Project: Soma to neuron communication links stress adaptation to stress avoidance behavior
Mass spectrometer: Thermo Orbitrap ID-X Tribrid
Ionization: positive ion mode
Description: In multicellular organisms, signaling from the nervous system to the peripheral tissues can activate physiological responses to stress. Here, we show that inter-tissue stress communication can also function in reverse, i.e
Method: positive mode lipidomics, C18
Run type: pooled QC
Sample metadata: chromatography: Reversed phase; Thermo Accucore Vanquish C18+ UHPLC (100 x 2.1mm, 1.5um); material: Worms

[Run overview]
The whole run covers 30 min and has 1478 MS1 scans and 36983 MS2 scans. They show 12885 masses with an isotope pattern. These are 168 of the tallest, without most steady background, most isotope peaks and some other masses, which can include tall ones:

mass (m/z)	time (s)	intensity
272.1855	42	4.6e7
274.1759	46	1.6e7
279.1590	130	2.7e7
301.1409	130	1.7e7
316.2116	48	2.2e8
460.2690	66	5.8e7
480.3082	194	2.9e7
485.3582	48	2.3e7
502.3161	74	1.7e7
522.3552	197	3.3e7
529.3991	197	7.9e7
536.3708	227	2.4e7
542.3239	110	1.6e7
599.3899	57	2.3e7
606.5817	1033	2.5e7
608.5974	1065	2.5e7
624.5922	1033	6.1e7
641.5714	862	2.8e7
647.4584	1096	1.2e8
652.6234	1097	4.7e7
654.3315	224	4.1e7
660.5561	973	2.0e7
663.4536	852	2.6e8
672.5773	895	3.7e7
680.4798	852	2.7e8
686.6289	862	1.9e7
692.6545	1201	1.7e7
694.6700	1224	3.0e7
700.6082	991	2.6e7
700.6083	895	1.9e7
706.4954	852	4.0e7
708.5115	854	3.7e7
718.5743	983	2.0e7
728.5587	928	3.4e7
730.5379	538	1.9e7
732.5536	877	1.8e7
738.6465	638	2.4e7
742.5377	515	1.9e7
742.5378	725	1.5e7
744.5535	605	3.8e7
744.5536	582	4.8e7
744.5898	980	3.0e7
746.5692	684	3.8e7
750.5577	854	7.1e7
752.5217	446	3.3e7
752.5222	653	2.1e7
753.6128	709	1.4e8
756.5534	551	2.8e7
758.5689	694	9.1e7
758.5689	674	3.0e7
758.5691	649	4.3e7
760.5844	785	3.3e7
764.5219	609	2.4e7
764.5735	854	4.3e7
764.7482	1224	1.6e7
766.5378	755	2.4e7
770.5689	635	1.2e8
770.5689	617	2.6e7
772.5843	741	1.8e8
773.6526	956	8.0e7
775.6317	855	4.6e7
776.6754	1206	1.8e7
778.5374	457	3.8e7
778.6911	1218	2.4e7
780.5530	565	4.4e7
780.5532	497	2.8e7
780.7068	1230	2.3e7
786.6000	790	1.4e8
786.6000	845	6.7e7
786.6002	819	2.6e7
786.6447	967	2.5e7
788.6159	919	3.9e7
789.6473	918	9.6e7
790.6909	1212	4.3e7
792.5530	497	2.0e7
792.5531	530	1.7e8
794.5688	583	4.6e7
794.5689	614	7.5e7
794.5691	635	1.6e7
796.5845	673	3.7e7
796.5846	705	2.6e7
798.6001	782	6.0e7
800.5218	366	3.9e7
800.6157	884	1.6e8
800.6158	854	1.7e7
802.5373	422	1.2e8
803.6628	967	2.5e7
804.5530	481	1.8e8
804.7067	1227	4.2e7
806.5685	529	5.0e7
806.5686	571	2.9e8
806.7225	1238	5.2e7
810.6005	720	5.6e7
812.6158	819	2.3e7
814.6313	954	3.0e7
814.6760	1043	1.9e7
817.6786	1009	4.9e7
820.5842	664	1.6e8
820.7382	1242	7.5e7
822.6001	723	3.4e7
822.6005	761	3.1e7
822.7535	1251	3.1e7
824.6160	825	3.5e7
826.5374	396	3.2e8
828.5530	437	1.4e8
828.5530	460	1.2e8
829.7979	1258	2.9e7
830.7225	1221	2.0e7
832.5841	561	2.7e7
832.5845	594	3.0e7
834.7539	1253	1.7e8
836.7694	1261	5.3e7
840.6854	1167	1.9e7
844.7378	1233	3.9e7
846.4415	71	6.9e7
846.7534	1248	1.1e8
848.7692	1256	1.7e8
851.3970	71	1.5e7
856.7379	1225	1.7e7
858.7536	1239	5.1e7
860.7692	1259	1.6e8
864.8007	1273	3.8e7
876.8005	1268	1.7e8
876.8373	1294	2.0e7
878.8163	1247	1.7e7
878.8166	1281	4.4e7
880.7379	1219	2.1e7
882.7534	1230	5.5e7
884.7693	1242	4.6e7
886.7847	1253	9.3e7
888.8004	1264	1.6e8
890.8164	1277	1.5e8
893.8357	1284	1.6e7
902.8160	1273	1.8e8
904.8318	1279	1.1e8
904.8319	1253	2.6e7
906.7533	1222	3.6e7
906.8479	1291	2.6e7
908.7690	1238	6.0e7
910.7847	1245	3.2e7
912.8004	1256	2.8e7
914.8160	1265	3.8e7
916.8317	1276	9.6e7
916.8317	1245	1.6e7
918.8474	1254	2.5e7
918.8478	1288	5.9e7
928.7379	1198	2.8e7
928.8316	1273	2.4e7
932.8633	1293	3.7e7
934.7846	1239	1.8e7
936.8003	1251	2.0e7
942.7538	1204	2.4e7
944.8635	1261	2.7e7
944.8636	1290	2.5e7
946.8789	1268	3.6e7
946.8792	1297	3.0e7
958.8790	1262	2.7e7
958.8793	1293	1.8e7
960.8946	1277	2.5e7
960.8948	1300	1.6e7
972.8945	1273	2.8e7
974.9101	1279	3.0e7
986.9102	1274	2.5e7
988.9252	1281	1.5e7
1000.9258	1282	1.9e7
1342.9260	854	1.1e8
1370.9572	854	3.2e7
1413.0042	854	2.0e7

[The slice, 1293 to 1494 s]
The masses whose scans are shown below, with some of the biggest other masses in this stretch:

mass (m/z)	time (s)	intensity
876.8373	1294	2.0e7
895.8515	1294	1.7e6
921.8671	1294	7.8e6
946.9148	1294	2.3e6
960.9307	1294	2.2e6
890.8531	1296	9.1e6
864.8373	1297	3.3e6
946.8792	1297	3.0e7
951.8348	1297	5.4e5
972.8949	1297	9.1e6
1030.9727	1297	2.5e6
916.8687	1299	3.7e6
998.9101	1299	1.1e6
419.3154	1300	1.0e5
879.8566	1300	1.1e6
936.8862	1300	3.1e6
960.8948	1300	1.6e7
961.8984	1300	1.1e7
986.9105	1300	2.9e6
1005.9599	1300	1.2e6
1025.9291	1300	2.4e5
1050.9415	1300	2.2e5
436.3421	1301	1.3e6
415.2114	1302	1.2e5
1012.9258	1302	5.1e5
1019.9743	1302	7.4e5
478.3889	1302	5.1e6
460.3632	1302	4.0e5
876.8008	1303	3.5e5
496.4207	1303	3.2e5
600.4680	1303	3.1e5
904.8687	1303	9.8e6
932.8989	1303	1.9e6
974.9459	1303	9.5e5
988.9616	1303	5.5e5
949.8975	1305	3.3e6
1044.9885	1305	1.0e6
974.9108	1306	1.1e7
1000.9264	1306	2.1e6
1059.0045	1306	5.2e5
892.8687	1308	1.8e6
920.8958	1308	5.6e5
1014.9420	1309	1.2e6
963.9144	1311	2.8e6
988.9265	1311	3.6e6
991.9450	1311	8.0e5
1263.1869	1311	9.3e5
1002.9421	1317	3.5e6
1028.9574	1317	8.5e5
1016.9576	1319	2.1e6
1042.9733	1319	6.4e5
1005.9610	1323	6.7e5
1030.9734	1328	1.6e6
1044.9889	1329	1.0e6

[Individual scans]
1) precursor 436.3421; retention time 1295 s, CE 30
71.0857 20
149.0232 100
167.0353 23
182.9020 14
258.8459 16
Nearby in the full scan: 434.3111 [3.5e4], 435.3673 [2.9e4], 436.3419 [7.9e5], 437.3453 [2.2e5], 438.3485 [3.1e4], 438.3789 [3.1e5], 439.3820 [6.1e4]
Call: Ion C26H46NO4+, likely [M+NH4]+ of C26H42O4; structure open. (p = 0.92). Class: Benzene and substituted derivatives.
Candidates for C26H42O4 [M+NH4]+, with the chance of each: 0.11 Dinonyl phthalate, CCCCCCCCCOC(=O)c1ccccc1C(=O)OCCCCCCCCC; 0.05 Octyl decyl phthalate, CCCCCCCCCCOC(=O)c1ccccc1C(=O)OCCCCCCCC; 0.04 1-O-heptyl 2-O-undecyl benzene-1,2-dicarboxylate, CCCCCCCCCCCOC(=O)c1ccccc1C(=O)OCCCCCCC; 0.03 bis(2-ethylheptyl) benzene-1,2-dicarboxylate, CCCCCC(CC)COC(=O)c1ccccc1C(=O)OCC(CC)CCCCC; 0.77 other
Peak formulas, by exact mass: m/z 149.0232 C8H5O3+; m/z 71.0857 C5H11+

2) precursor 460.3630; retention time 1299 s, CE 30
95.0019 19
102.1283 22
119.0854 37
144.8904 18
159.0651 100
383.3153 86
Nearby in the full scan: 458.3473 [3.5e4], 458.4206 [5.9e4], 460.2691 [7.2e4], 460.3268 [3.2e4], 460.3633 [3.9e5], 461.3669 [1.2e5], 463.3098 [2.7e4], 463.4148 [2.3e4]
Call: Composition C25H50NO6+; not identified further. (p = 0.99). Class: Glycerolipids.
Peak formulas, by exact mass: m/z 383.3153 C23H43O4+ (C2H7NO2 lost); m/z 159.0651 C7H11O4+; m/z 119.0854 C9H11+

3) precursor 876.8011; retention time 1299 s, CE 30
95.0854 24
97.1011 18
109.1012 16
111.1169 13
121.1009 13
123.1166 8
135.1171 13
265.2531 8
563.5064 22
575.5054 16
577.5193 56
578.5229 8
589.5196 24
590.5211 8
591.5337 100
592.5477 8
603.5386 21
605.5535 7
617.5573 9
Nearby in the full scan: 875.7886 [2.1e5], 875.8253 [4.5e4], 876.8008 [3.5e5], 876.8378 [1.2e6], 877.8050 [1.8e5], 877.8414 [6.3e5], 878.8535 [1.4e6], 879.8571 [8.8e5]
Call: Ion C55H106NO6+, likely [M+NH4]+ of C55H102O6; structure open. (p = 0.99).
Peak formulas, by exact mass: m/z 591.5337 C38H71O4+; m/z 589.5196 C38H69O4+; m/z 577.5193 C37H69O4+; m/z 135.1171 C10H15+; m/z 123.1166 C9H15+; m/z 121.1009 C9H13+; m/z 111.1169 C8H15+; m/z 109.1012 C8H13+; m/z 97.1011 C7H13+; m/z 95.0854 C7H11+

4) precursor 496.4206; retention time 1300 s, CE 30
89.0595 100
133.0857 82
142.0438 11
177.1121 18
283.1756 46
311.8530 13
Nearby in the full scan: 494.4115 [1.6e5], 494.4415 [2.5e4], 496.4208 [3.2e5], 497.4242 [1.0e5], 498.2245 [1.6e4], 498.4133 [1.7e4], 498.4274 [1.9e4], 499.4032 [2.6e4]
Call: Ion C26H58NO7+, likely [M+NH4]+ of C26H54O7; structure open. (p = 0.91). Class: Organooxygen compounds.
Peak formulas, by exact mass: m/z 283.1756 C12H27O7+

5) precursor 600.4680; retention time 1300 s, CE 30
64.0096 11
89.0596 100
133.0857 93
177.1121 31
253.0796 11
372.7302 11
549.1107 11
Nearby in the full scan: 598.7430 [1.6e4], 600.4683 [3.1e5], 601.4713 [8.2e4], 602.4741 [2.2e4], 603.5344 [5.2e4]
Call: [M+NH4]+ of C30H62O10; probably Polidocanol, CCCCCCCCCCCCOCCOCCOCCOCCOCCOCCOCCOCCOCCO or a near isomer. (p = 0.86). Class: Organooxygen compounds.
Peak formulas, by exact mass: m/z 177.1121 C8H17O4+; m/z 133.0857 C6H13O3+; m/z 89.0596 C4H9O2+

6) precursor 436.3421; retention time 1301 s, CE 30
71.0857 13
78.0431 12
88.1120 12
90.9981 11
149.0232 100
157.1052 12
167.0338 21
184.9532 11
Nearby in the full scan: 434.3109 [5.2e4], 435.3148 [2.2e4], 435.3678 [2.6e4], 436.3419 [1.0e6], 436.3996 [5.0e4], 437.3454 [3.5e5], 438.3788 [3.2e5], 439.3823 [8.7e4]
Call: Ion C26H46NO4+, likely [M+NH4]+ of C26H42O4; structure open. (p = 0.90). Class: Benzene and substituted derivatives.
Candidates for C26H42O4 [M+NH4]+, with the chance of each: 0.11 Dinonyl phthalate, CCCCCCCCCOC(=O)c1ccccc1C(=O)OCCCCCCCCC; 0.05 Octyl decyl phthalate, CCCCCCCCCCOC(=O)c1ccccc1C(=O)OCCCCCCCC; 0.04 1-O-heptyl 2-O-undecyl benzene-1,2-dicarboxylate, CCCCCCCCCCCOC(=O)c1ccccc1C(=O)OCCCCCCC; 0.03 bis(2-ethylheptyl) benzene-1,2-dicarboxylate, CCCCCC(CC)COC(=O)c1ccccc1C(=O)OCC(CC)CCCCC; 0.77 other
Peak formulas, by exact mass: m/z 167.0338 C8H7O4+; m/z 149.0232 C8H5O3+; m/z 71.0857 C5H11+

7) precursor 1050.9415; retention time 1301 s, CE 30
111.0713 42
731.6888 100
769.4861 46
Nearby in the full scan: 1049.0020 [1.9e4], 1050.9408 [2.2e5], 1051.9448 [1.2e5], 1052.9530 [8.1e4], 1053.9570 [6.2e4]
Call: Ion formula probably C68H124NO6+.
Peak formulas, by exact mass: m/z 731.6888 C48H91O4+

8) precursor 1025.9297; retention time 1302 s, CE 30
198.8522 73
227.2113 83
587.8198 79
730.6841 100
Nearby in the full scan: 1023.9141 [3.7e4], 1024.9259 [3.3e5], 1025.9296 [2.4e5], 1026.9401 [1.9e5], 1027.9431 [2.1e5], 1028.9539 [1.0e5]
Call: Ion formula probably C66H122NO6+. What was isolated is the M+1 isotope of that ion.

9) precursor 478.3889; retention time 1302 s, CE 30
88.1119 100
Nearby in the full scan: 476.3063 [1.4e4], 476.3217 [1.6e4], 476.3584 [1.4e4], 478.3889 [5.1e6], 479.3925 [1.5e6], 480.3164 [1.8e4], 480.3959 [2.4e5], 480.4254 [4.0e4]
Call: Composition C29H52NO4+; not identified further. (p = 0.92).
Peak formulas, by exact mass: m/z 88.1119 C5H14N+

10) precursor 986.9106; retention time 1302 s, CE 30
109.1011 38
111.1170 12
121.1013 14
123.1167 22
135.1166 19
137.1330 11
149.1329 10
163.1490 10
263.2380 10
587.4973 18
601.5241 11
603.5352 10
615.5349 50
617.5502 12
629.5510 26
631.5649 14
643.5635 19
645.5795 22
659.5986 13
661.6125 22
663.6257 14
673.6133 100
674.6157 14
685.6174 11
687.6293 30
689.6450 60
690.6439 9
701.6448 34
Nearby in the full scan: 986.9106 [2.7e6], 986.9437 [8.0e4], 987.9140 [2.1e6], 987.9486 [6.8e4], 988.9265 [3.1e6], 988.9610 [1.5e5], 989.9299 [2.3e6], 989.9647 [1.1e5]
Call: [M+NH4]+ of TG 60:3, C63H116O6 (rule-based lipid annotation).
Peak formulas, by exact mass: m/z 701.6448 C46H85O4+; m/z 673.6133 C44H81O4+; m/z 663.6257 C43H83O4+; m/z 661.6125 C43H81O4+; m/z 645.5795 C42H77O4+; m/z 643.5635 C42H75O4+; m/z 631.5649 C41H75O4+; m/z 617.5502 C40H73O4+; m/z 615.5349 C40H71O4+; m/z 603.5352 C39H71O4+; m/z 149.1329 C11H17+; m/z 137.1330 C10H17+; m/z 135.1166 C10H15+; m/z 123.1167 C9H15+; m/z 121.1013 C9H13+; m/z 111.1170 C8H15+; m/z 109.1011 C8H13+

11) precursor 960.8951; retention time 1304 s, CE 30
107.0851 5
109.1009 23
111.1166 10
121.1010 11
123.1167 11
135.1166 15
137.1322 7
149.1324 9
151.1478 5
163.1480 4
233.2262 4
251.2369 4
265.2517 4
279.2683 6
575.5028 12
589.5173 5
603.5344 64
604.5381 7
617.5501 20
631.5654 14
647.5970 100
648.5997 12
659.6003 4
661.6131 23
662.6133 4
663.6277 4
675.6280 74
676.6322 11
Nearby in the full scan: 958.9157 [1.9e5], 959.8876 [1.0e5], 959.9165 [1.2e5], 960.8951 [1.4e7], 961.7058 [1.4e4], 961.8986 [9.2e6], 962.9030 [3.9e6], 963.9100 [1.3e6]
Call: Level 3: TG 58:2 | C61H114O6 | [M+NH4]+. Sum composition; the individual chains are not resolved.
Peak formulas, by exact mass: m/z 675.6280 C44H83O4+; m/z 661.6131 C43H81O4+; m/z 647.5970 C42H79O4+; m/z 631.5654 C41H75O4+; m/z 617.5501 C40H73O4+; m/z 603.5344 C39H71O4+; m/z 589.5173 C38H69O4+; m/z 575.5028 C37H67O4+; m/z 279.2683 C19H35O+; m/z 251.2369 C17H31O+; m/z 233.2262 C17H29+; m/z 163.1480 C12H19+; m/z 151.1478 C11H19+; m/z 149.1324 C11H17+; m/z 137.1322 C10H17+; m/z 135.1166 C10H15+; m/z 123.1167 C9H15+; m/z 121.1010 C9H13+; m/z 111.1166 C8H15+; m/z 109.1009 C8H13+; m/z 107.0851 C8H11+

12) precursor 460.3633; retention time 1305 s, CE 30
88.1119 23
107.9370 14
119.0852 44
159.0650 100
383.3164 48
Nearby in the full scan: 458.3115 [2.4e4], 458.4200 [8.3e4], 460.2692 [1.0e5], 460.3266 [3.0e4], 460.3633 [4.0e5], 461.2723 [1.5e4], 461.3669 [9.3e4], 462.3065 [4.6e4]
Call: Composition C25H50NO6+; not identified further. (p = 0.98).
Peak formulas, by exact mass: m/z 159.0650 C7H11O4+; m/z 119.0852 C9H11+

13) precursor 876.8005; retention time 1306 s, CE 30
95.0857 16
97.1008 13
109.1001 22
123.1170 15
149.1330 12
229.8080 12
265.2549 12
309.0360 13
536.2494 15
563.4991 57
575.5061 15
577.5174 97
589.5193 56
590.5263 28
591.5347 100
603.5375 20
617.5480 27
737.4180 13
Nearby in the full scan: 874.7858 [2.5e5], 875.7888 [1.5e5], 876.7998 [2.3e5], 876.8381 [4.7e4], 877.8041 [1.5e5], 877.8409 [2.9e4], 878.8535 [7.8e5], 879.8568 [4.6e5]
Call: [M+NH4]+ of TG 52:2, C55H102O6 (rule-based lipid annotation). Only the total of carbons and double bonds is known.
Peak formulas, by exact mass: m/z 617.5480 C40H73O4+; m/z 591.5347 C38H71O4+; m/z 590.5263 C38H70O4+•; m/z 589.5193 C38H69O4+; m/z 577.5174 C37H69O4+; m/z 149.1330 C11H17+; m/z 123.1170 C9H15+; m/z 109.1001 C8H13+; m/z 97.1008 C7H13+; m/z 95.0857 C7H11+

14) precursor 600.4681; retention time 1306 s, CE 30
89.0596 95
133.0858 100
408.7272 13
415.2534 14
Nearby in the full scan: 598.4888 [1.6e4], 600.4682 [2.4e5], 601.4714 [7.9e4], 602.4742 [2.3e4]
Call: [M+NH4]+ of C30H62O10: Polidocanol, CCCCCCCCCCCCOCCOCCOCCOCCOCCOCCOCCOCCOCCO, or an isomer much like it. (p = 0.96). Class: Organooxygen compounds.
Candidates for C30H62O10 [M+NH4]+, with the chance of each: 0.42 Polidocanol, CCCCCCCCCCCCOCCOCCOCCOCCOCCOCCOCCOCCOCCO; 0.58 other
Peak formulas, by exact mass: m/z 415.2534 C18H39O10+; m/z 133.0858 C6H13O3+; m/z 89.0596 C4H9O2+

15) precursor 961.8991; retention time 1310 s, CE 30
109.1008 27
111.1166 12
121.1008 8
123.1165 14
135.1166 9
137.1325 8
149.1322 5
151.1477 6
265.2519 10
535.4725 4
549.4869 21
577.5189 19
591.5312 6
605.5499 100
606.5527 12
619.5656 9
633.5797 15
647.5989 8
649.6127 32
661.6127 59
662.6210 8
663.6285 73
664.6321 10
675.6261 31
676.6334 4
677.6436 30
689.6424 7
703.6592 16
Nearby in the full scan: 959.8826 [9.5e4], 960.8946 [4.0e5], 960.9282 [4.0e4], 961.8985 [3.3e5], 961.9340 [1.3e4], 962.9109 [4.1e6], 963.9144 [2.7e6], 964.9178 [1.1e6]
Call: Ion formula probably C61H118NO6+.

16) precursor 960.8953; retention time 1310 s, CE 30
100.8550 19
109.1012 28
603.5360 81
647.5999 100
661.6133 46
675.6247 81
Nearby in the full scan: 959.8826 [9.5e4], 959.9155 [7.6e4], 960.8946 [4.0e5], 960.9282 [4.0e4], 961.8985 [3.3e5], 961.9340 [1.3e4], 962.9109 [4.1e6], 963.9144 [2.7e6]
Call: [M+NH4]+ of TG 58:2, C61H114O6 (rule-based lipid annotation).
Peak formulas, by exact mass: m/z 661.6133 C43H81O4+; m/z 109.1012 C8H13+

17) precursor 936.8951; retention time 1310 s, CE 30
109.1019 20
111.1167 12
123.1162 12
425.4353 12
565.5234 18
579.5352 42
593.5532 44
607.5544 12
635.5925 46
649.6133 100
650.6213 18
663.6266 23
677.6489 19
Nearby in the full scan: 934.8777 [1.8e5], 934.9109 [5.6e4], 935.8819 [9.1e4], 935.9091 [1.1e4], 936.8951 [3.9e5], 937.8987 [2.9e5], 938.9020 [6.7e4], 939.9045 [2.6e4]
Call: triacylglycerol; TG 56:0; C59H114O6; [M+NH4]+.
Peak formulas, by exact mass: m/z 663.6266 C43H83O4+; m/z 649.6133 C42H81O4+; m/z 579.5352 C37H71O4+; m/z 425.4353 C28H57O2+; m/z 123.1162 C9H15+; m/z 111.1167 C8H15+; m/z 109.1019 C8H13+

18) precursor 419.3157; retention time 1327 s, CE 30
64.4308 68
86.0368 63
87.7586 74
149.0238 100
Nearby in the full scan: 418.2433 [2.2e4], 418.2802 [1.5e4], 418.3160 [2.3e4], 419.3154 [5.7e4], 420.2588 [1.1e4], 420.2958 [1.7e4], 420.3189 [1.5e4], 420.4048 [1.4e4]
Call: Composition C26H43O4+; not identified further. (p = 0.98). Class: Benzene and substituted derivatives. This scan alone may not settle the call.
Candidates for C26H42O4 [M+H]+, with the chance of each: 0.23 Diisononyl phthalate, CC(C)CCCCCCOC(=O)c1ccccc1C(=O)OCCCCCCC(C)C; 0.04 Octyl decyl phthalate, CCCCCCCCCCOC(=O)c1ccccc1C(=O)OCCCCCCCC; 0.03 bis(4,5-dimethylheptyl) benzene-1,2-dicarboxylate, CCC(C)C(C)CCCOC(=O)c1ccccc1C(=O)OCCCC(C)C(C)CC; 0.03 CC(C)CCCCCCCCCCCOC(=O)c1ccccc1C(=O)OCC(C)C; 0.67 other
Peak formulas, by exact mass: m/z 149.0238 C8H5O3+

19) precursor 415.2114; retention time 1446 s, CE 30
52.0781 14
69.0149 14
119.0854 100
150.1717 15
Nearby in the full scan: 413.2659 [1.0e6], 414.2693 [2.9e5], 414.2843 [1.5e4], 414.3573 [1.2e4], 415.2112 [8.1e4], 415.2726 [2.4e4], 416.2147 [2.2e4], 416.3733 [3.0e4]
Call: Ion formula probably C24H31O6+. (p = 0.89).
Candidates, with the chance of each: 0.26 Schizandrin, COc1cc2c(c(OC)c1OC)-c1c(cc(OC)c(OC)c1OC)CC(C)(O)C(C)C2 as [M+H-H2O]+; 0.05 Dimethyldibenzylidene sorbitol, Cc1ccc(C2OC3COC(c4ccc(C)c(C)c4)OC3C(C(O)CO)O2)cc1C as [M+H]+; 0.04 CCc1ccc(C2OC3COC(c4ccc(CC)cc4)OC3C(C(O)CO)O2)cc1 as [M+H]+; 0.65 other
Peak formulas, by exact mass: m/z 119.0854 C9H11+

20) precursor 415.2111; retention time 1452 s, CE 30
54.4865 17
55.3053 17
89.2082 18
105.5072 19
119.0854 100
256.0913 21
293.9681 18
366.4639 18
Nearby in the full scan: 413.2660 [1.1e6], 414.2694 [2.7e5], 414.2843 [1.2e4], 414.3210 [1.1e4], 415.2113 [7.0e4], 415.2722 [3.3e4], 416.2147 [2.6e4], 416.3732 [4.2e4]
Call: Ion formula probably C24H31O6+. This scan alone may not settle the call. Some main peaks are unassigned, so the spectrum may be mixed.

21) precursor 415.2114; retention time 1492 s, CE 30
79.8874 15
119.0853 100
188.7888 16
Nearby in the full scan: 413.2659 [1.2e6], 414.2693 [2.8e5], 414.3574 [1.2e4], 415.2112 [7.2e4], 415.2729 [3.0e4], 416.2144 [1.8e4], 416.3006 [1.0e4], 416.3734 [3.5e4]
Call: Ion formula probably C24H31O6+. (p = 0.89).
Candidates, with the chance of each: 0.26 Schizandrin, COc1cc2c(c(OC)c1OC)-c1c(cc(OC)c(OC)c1OC)CC(C)(O)C(C)C2 as [M+H-H2O]+; 0.05 Dimethyldibenzylidene sorbitol, Cc1ccc(C2OC3COC(c4ccc(C)c(C)c4)OC3C(C(O)CO)O2)cc1C as [M+H]+; 0.04 CCc1ccc(C2OC3COC(c4ccc(CC)cc4)OC3C(C(O)CO)O2)cc1 as [M+H]+; 0.65 other
Peak formulas, by exact mass: m/z 119.0853 C9H11+

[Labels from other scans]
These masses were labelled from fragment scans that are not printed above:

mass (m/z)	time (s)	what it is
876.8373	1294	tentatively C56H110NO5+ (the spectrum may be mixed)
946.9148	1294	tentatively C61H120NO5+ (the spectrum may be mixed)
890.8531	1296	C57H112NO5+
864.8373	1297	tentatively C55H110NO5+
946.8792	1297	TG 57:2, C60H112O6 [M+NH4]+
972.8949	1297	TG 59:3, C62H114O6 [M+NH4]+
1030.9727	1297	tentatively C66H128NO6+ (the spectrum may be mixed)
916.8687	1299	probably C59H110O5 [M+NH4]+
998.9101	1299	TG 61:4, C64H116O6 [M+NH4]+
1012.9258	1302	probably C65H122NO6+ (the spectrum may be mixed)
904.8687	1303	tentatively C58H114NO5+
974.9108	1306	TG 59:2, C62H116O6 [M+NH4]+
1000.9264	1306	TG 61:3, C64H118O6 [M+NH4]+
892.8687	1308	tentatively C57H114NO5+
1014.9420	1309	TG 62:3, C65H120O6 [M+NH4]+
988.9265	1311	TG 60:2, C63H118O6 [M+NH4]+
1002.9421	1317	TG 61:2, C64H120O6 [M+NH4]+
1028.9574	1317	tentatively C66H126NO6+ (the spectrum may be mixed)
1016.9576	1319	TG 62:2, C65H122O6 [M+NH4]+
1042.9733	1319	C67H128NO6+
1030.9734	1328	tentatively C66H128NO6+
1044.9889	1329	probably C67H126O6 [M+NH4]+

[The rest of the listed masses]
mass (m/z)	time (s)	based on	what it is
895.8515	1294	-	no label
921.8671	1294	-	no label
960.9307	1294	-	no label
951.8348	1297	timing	probably [M+Na]+ of the molecule that gives 946.8792 (TG 57:2)
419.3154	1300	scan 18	probably C26H43O4+
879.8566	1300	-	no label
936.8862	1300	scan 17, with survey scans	probably an isotope peak of 934.8792, and not the ion that its scan alone suggests
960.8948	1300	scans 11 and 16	TG 58:2, C61H114O6 [M+NH4]+
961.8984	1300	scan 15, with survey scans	probably an isotope peak of 960.8948
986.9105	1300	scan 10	TG 60:3, C63H116O6 [M+NH4]+
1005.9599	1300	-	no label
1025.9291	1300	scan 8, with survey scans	probably an isotope peak of 1024.9257
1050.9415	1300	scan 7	tentatively C68H124NO6+
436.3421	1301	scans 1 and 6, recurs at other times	probably C26H42O4 [M+NH4]+ (perhaps background, or a peak's tail)
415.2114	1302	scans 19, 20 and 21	tentatively C24H31O6+
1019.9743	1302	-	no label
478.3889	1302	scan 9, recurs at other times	C29H52NO4+ (perhaps background, or a peak's tail)
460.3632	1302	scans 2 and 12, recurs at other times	C25H50NO6+ (perhaps background, or a peak's tail)
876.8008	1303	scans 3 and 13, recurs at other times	TG 52:2, C55H102O6 [M+NH4]+ (perhaps background, or a peak's tail)
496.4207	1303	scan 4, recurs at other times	probably C26H54O7 [M+NH4]+ (perhaps background, or a peak's tail)
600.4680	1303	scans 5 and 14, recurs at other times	likely Polidocanol or an isomer, C30H62O10 [M+NH4]+, usually a lab contaminant (perhaps background, or a peak's tail)
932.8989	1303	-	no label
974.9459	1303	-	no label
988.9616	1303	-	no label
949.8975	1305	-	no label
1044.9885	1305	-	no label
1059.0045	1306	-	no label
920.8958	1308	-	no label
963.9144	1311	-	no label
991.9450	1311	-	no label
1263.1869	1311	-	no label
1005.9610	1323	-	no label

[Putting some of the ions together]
- At 1297 s, 2 masses probably come from one molecule, TG 57:2 (C60H112O6): 946.8792 [M+NH4]+ and 951.8348 [M+Na]+.